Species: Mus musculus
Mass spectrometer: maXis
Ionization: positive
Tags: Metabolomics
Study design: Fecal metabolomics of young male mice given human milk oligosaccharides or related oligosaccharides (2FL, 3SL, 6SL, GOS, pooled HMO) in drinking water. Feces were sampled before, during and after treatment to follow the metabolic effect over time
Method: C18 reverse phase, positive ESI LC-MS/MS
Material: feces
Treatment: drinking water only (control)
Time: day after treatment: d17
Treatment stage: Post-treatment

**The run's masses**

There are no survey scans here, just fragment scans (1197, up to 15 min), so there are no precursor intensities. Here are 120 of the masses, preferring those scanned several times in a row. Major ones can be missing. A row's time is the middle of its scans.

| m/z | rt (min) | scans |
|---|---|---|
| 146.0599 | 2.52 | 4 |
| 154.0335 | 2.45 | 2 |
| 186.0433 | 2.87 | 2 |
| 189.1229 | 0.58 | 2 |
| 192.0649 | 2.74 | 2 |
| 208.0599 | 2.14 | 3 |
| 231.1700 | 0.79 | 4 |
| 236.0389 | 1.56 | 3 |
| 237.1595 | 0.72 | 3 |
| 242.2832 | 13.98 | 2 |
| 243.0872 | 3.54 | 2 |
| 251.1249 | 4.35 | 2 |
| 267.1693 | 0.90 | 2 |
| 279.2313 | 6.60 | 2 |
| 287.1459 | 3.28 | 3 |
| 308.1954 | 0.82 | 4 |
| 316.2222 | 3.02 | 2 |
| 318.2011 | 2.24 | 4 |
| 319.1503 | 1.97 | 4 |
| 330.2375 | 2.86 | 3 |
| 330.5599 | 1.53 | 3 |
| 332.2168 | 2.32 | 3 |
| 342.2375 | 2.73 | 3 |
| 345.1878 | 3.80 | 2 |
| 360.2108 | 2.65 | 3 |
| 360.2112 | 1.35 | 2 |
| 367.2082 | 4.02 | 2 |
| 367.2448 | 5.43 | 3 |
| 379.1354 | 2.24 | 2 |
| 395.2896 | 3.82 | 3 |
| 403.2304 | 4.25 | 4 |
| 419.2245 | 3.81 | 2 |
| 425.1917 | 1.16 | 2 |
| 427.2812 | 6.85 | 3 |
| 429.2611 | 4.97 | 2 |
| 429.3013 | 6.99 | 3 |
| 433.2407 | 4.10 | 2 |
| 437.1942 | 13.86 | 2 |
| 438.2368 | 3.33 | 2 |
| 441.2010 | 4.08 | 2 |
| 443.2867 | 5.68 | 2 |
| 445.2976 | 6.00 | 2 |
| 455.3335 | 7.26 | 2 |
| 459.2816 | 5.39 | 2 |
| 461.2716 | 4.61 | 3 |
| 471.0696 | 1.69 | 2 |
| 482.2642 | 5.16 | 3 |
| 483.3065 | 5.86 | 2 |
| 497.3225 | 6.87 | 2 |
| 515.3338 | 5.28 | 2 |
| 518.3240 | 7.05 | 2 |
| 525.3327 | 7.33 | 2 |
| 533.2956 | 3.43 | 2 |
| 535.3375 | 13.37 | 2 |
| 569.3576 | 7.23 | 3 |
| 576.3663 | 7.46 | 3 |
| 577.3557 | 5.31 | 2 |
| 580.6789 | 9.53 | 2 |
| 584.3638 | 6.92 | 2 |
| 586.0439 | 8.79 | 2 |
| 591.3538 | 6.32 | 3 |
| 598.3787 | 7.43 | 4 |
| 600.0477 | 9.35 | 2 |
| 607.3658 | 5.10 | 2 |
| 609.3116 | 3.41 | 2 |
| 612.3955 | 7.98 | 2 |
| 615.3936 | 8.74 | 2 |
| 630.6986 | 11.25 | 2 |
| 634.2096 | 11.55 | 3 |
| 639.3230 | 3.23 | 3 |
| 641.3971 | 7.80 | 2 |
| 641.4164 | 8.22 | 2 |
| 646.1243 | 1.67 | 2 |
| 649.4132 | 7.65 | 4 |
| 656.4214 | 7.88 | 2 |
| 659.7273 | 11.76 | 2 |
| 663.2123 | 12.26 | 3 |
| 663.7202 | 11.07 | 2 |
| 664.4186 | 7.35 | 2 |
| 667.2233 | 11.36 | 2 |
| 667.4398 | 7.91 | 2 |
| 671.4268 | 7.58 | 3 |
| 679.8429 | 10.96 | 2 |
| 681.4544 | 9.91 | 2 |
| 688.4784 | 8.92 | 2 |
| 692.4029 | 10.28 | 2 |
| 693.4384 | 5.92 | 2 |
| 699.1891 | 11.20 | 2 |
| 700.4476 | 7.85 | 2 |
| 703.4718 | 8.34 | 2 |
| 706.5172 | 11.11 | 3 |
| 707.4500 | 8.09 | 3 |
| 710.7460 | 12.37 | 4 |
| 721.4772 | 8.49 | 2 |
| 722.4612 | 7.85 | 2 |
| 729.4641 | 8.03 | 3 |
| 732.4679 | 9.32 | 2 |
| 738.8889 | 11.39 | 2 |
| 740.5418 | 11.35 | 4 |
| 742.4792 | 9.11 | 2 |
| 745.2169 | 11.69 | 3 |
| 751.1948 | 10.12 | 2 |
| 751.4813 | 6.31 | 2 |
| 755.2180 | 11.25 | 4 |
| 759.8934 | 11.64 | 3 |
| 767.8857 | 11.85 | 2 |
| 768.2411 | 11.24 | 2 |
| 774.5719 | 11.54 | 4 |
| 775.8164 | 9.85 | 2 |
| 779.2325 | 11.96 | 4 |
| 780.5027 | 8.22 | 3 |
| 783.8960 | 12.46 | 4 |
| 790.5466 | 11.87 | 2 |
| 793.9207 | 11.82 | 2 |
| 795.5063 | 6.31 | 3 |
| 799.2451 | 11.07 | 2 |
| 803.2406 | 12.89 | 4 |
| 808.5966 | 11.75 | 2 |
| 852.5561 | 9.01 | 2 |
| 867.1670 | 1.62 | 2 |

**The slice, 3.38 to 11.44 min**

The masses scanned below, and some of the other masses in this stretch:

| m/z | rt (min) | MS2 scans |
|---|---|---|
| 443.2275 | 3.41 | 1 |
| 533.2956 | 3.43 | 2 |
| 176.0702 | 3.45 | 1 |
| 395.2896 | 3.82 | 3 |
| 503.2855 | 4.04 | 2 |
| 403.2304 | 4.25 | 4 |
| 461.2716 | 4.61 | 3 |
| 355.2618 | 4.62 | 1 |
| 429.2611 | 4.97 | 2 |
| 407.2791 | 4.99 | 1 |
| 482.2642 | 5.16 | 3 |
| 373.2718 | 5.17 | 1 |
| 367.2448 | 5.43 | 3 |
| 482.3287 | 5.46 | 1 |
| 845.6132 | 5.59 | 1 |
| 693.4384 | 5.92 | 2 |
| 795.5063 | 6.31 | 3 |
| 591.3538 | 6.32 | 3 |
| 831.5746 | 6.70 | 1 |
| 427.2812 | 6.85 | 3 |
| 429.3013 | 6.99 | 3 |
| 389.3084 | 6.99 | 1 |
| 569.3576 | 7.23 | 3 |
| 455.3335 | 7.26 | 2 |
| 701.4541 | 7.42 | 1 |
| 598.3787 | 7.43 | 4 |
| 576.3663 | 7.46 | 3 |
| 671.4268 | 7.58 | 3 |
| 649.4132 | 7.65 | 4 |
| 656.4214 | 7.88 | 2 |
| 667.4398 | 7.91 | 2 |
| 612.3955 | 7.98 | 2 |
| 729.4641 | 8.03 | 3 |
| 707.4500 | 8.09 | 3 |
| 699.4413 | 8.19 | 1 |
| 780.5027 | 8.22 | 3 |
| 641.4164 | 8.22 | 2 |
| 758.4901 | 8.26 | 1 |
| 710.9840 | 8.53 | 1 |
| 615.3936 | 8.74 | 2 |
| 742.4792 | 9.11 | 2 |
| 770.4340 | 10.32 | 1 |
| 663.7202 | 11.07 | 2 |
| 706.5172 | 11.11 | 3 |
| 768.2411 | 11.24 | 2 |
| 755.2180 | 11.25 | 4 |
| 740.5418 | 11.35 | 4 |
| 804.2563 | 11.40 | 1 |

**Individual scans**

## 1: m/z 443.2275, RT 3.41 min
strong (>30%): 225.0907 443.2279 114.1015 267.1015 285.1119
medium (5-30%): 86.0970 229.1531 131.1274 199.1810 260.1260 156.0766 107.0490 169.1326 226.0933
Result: Ion formula probably C23H31N4O5+. This scan alone may not settle the call. Estimated probability 0.76.

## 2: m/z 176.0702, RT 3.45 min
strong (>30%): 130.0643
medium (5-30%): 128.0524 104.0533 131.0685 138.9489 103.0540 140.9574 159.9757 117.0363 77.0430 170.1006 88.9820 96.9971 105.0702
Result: Fragments: 130.0643 C9H8N+, 105.0702 C8H9+, 103.0540 C8H7+. Likely formula C10H9NO2 ([M+H]+, ion C10H10NO2+). Estimated probability 0.98.
Chance of each structure for C10H9NO2 [M+H]+:
- Indole-3-acetic acid, O=C(O)Cc1c[nH]c2ccccc12 (0.28)
- none of these (0.72)

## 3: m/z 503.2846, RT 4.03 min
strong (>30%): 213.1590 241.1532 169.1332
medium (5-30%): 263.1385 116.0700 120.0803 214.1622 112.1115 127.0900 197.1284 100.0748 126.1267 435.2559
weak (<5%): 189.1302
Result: Assigned product ions: 263.1385 C14H19N2O3+, 241.1532 C12H21N2O3+, 213.1590 C11H21N2O2+, 169.1332 C9H17N2O+, 120.0803 C8H10N+, 116.0700 C5H10NO2+. Likely formula C26H38N4O6 ([M+H]+, ion C26H39N4O6+). Estimated probability 0.92.

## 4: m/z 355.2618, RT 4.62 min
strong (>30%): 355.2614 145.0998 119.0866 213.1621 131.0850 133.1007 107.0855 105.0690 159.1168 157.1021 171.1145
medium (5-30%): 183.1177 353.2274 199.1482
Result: The ion is C24H35O2+. Estimated probability 1.00.

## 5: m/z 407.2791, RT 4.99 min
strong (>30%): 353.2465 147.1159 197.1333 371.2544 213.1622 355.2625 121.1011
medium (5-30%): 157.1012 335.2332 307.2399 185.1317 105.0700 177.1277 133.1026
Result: The ion is C24H39O5+. Estimated probability 1.00. Class: Steroids and steroid derivatives.

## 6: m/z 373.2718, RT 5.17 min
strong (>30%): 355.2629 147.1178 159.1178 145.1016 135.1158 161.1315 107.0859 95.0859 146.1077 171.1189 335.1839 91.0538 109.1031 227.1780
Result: Assigned product ions: 355.2629 C24H35O2+, 159.1178 C12H15+, 147.1178 C11H15+. The ion is C24H37O3+. Estimated probability 0.90. Class: Steroids and steroid derivatives.

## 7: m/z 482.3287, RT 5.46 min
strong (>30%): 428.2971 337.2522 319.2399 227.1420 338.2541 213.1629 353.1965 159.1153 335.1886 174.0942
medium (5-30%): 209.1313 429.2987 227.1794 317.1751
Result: Likely formula C27H47NO4S ([M+H]+, ion C27H48NO4S+). Estimated probability 0.94.
Chance of each structure for C27H47NO4S [M+H]+:
- CSCCNC(=O)CCC(C)C1CCC2C3C(O)CC4CC(O)CCC4(C)C3CC(O)C12C (0.52)
- CSCCNC(=O)CCC(C)C1CCC2C3C(O)C(O)C4CC(O)CCC4(C)C3CCC12C (0.09)
- none of these (0.39)

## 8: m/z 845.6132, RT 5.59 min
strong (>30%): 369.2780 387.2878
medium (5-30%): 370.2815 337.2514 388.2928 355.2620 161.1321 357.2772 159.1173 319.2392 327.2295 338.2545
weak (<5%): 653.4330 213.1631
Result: Fragments: 387.2878 C25H39O3+, 369.2780 C25H37O2+. The ion is C50H85O10+. Estimated probability 0.99.

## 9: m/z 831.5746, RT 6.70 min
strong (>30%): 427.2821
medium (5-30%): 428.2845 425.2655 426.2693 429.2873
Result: The ion is C50H80NaO8+. Estimated probability 0.98.

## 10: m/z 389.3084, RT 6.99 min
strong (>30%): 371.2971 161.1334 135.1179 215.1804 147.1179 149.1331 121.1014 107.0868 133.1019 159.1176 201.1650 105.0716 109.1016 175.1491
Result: The ion is C25H41O3+. This scan alone may not settle the call. Estimated probability 0.92.

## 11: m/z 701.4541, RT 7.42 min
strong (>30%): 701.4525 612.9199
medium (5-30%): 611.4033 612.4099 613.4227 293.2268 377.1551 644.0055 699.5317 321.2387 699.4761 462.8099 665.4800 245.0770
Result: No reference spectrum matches. No confident formula. Losses from the precursor: HCl to 665.4800.

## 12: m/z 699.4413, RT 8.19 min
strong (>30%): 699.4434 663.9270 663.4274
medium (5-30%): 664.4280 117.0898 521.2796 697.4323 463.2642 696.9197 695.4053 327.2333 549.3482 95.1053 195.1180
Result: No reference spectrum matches. No confident formula.

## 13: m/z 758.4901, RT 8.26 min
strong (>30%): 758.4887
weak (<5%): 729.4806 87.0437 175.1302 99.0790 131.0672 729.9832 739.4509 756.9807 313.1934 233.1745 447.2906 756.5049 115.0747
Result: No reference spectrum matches. No confident formula. Fragments with one fitting formula: 87.0437 C4H7O2+.

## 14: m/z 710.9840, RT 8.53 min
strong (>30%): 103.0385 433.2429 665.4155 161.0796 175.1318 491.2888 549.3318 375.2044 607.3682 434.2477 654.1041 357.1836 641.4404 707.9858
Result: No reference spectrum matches. No confident formula. Fragments with one fitting formula: 103.0385 C4H7O3+.

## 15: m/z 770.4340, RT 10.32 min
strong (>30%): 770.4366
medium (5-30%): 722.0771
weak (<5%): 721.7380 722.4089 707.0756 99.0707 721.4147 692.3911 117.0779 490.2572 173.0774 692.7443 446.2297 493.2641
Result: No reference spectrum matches. No confident formula. Losses from the precursor: C6H6 to 692.3911.

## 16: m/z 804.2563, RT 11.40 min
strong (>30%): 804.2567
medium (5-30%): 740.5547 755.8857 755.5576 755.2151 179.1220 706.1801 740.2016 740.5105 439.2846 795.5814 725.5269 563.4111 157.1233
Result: Ion formula probably C34H46NO21+.

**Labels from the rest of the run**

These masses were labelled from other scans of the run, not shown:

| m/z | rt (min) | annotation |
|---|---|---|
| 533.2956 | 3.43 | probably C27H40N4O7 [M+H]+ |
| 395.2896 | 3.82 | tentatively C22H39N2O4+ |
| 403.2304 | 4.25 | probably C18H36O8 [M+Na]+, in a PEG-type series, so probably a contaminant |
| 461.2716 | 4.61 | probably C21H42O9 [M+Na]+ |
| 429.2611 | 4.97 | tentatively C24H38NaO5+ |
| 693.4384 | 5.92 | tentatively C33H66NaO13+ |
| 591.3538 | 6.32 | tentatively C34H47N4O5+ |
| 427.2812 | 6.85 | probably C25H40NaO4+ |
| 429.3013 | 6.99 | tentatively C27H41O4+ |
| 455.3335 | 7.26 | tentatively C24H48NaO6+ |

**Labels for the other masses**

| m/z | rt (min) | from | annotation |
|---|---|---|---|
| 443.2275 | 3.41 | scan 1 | tentatively C23H31N4O5+ |
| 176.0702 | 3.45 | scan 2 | probably C10H9NO2 [M+H]+ |
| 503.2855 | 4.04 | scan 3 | probably C26H38N4O6 [M+H]+ |
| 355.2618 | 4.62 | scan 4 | C24H35O2+ |
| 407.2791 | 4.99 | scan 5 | C24H39O5+ |
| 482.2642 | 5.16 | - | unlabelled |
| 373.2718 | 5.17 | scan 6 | C24H37O3+ |
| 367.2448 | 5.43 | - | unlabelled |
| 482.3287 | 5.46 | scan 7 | probably C27H47NO4S [M+H]+ |
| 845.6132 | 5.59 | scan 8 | C50H85O10+ |
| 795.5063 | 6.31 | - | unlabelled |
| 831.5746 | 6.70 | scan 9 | C50H80NaO8+ |
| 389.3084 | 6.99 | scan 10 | probably C25H41O3+ |
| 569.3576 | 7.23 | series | probably an ethoxylated polymer, one of a series with steps of C2H4O |
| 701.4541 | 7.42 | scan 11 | unlabelled |
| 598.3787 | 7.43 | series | probably an ethoxylated polymer, one of a series with steps of C2H4O |
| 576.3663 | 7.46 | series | probably an ethoxylated polymer, one of a series with steps of C2H4O |
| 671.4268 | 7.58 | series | probably an ethoxylated polymer, one of a series with steps of C2H4O |
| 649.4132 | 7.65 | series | probably an ethoxylated polymer, one of a series with steps of C2H4O |
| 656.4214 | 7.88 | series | probably an ethoxylated polymer, one of a series with steps of C2H4O |
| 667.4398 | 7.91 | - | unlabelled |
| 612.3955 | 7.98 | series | probably an ethoxylated polymer, one of a series with steps of C2H4O |
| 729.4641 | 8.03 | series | probably an ethoxylated polymer, one of a series with steps of C2H4O |
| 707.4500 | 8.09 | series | probably an ethoxylated polymer, one of a series with steps of C2H4O |
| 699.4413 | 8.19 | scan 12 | unlabelled |
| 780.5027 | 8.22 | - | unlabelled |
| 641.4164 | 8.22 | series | probably an ethoxylated polymer, one of a series with steps of C2H4O |
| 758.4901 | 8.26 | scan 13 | unlabelled |
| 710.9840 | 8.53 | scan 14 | unlabelled |
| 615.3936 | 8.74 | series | probably an ethoxylated polymer, one of a series with steps of C2H4O |
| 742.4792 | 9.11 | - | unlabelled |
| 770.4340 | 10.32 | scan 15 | unlabelled |
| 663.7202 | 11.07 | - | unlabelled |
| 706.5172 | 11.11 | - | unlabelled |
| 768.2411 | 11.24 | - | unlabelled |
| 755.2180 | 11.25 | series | probably an ethoxylated polymer, one of a series with steps of C2H4O |
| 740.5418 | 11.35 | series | probably an ethoxylated polymer, one of a series with steps of C2H4O |
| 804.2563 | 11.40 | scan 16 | tentatively C34H46NO21+ |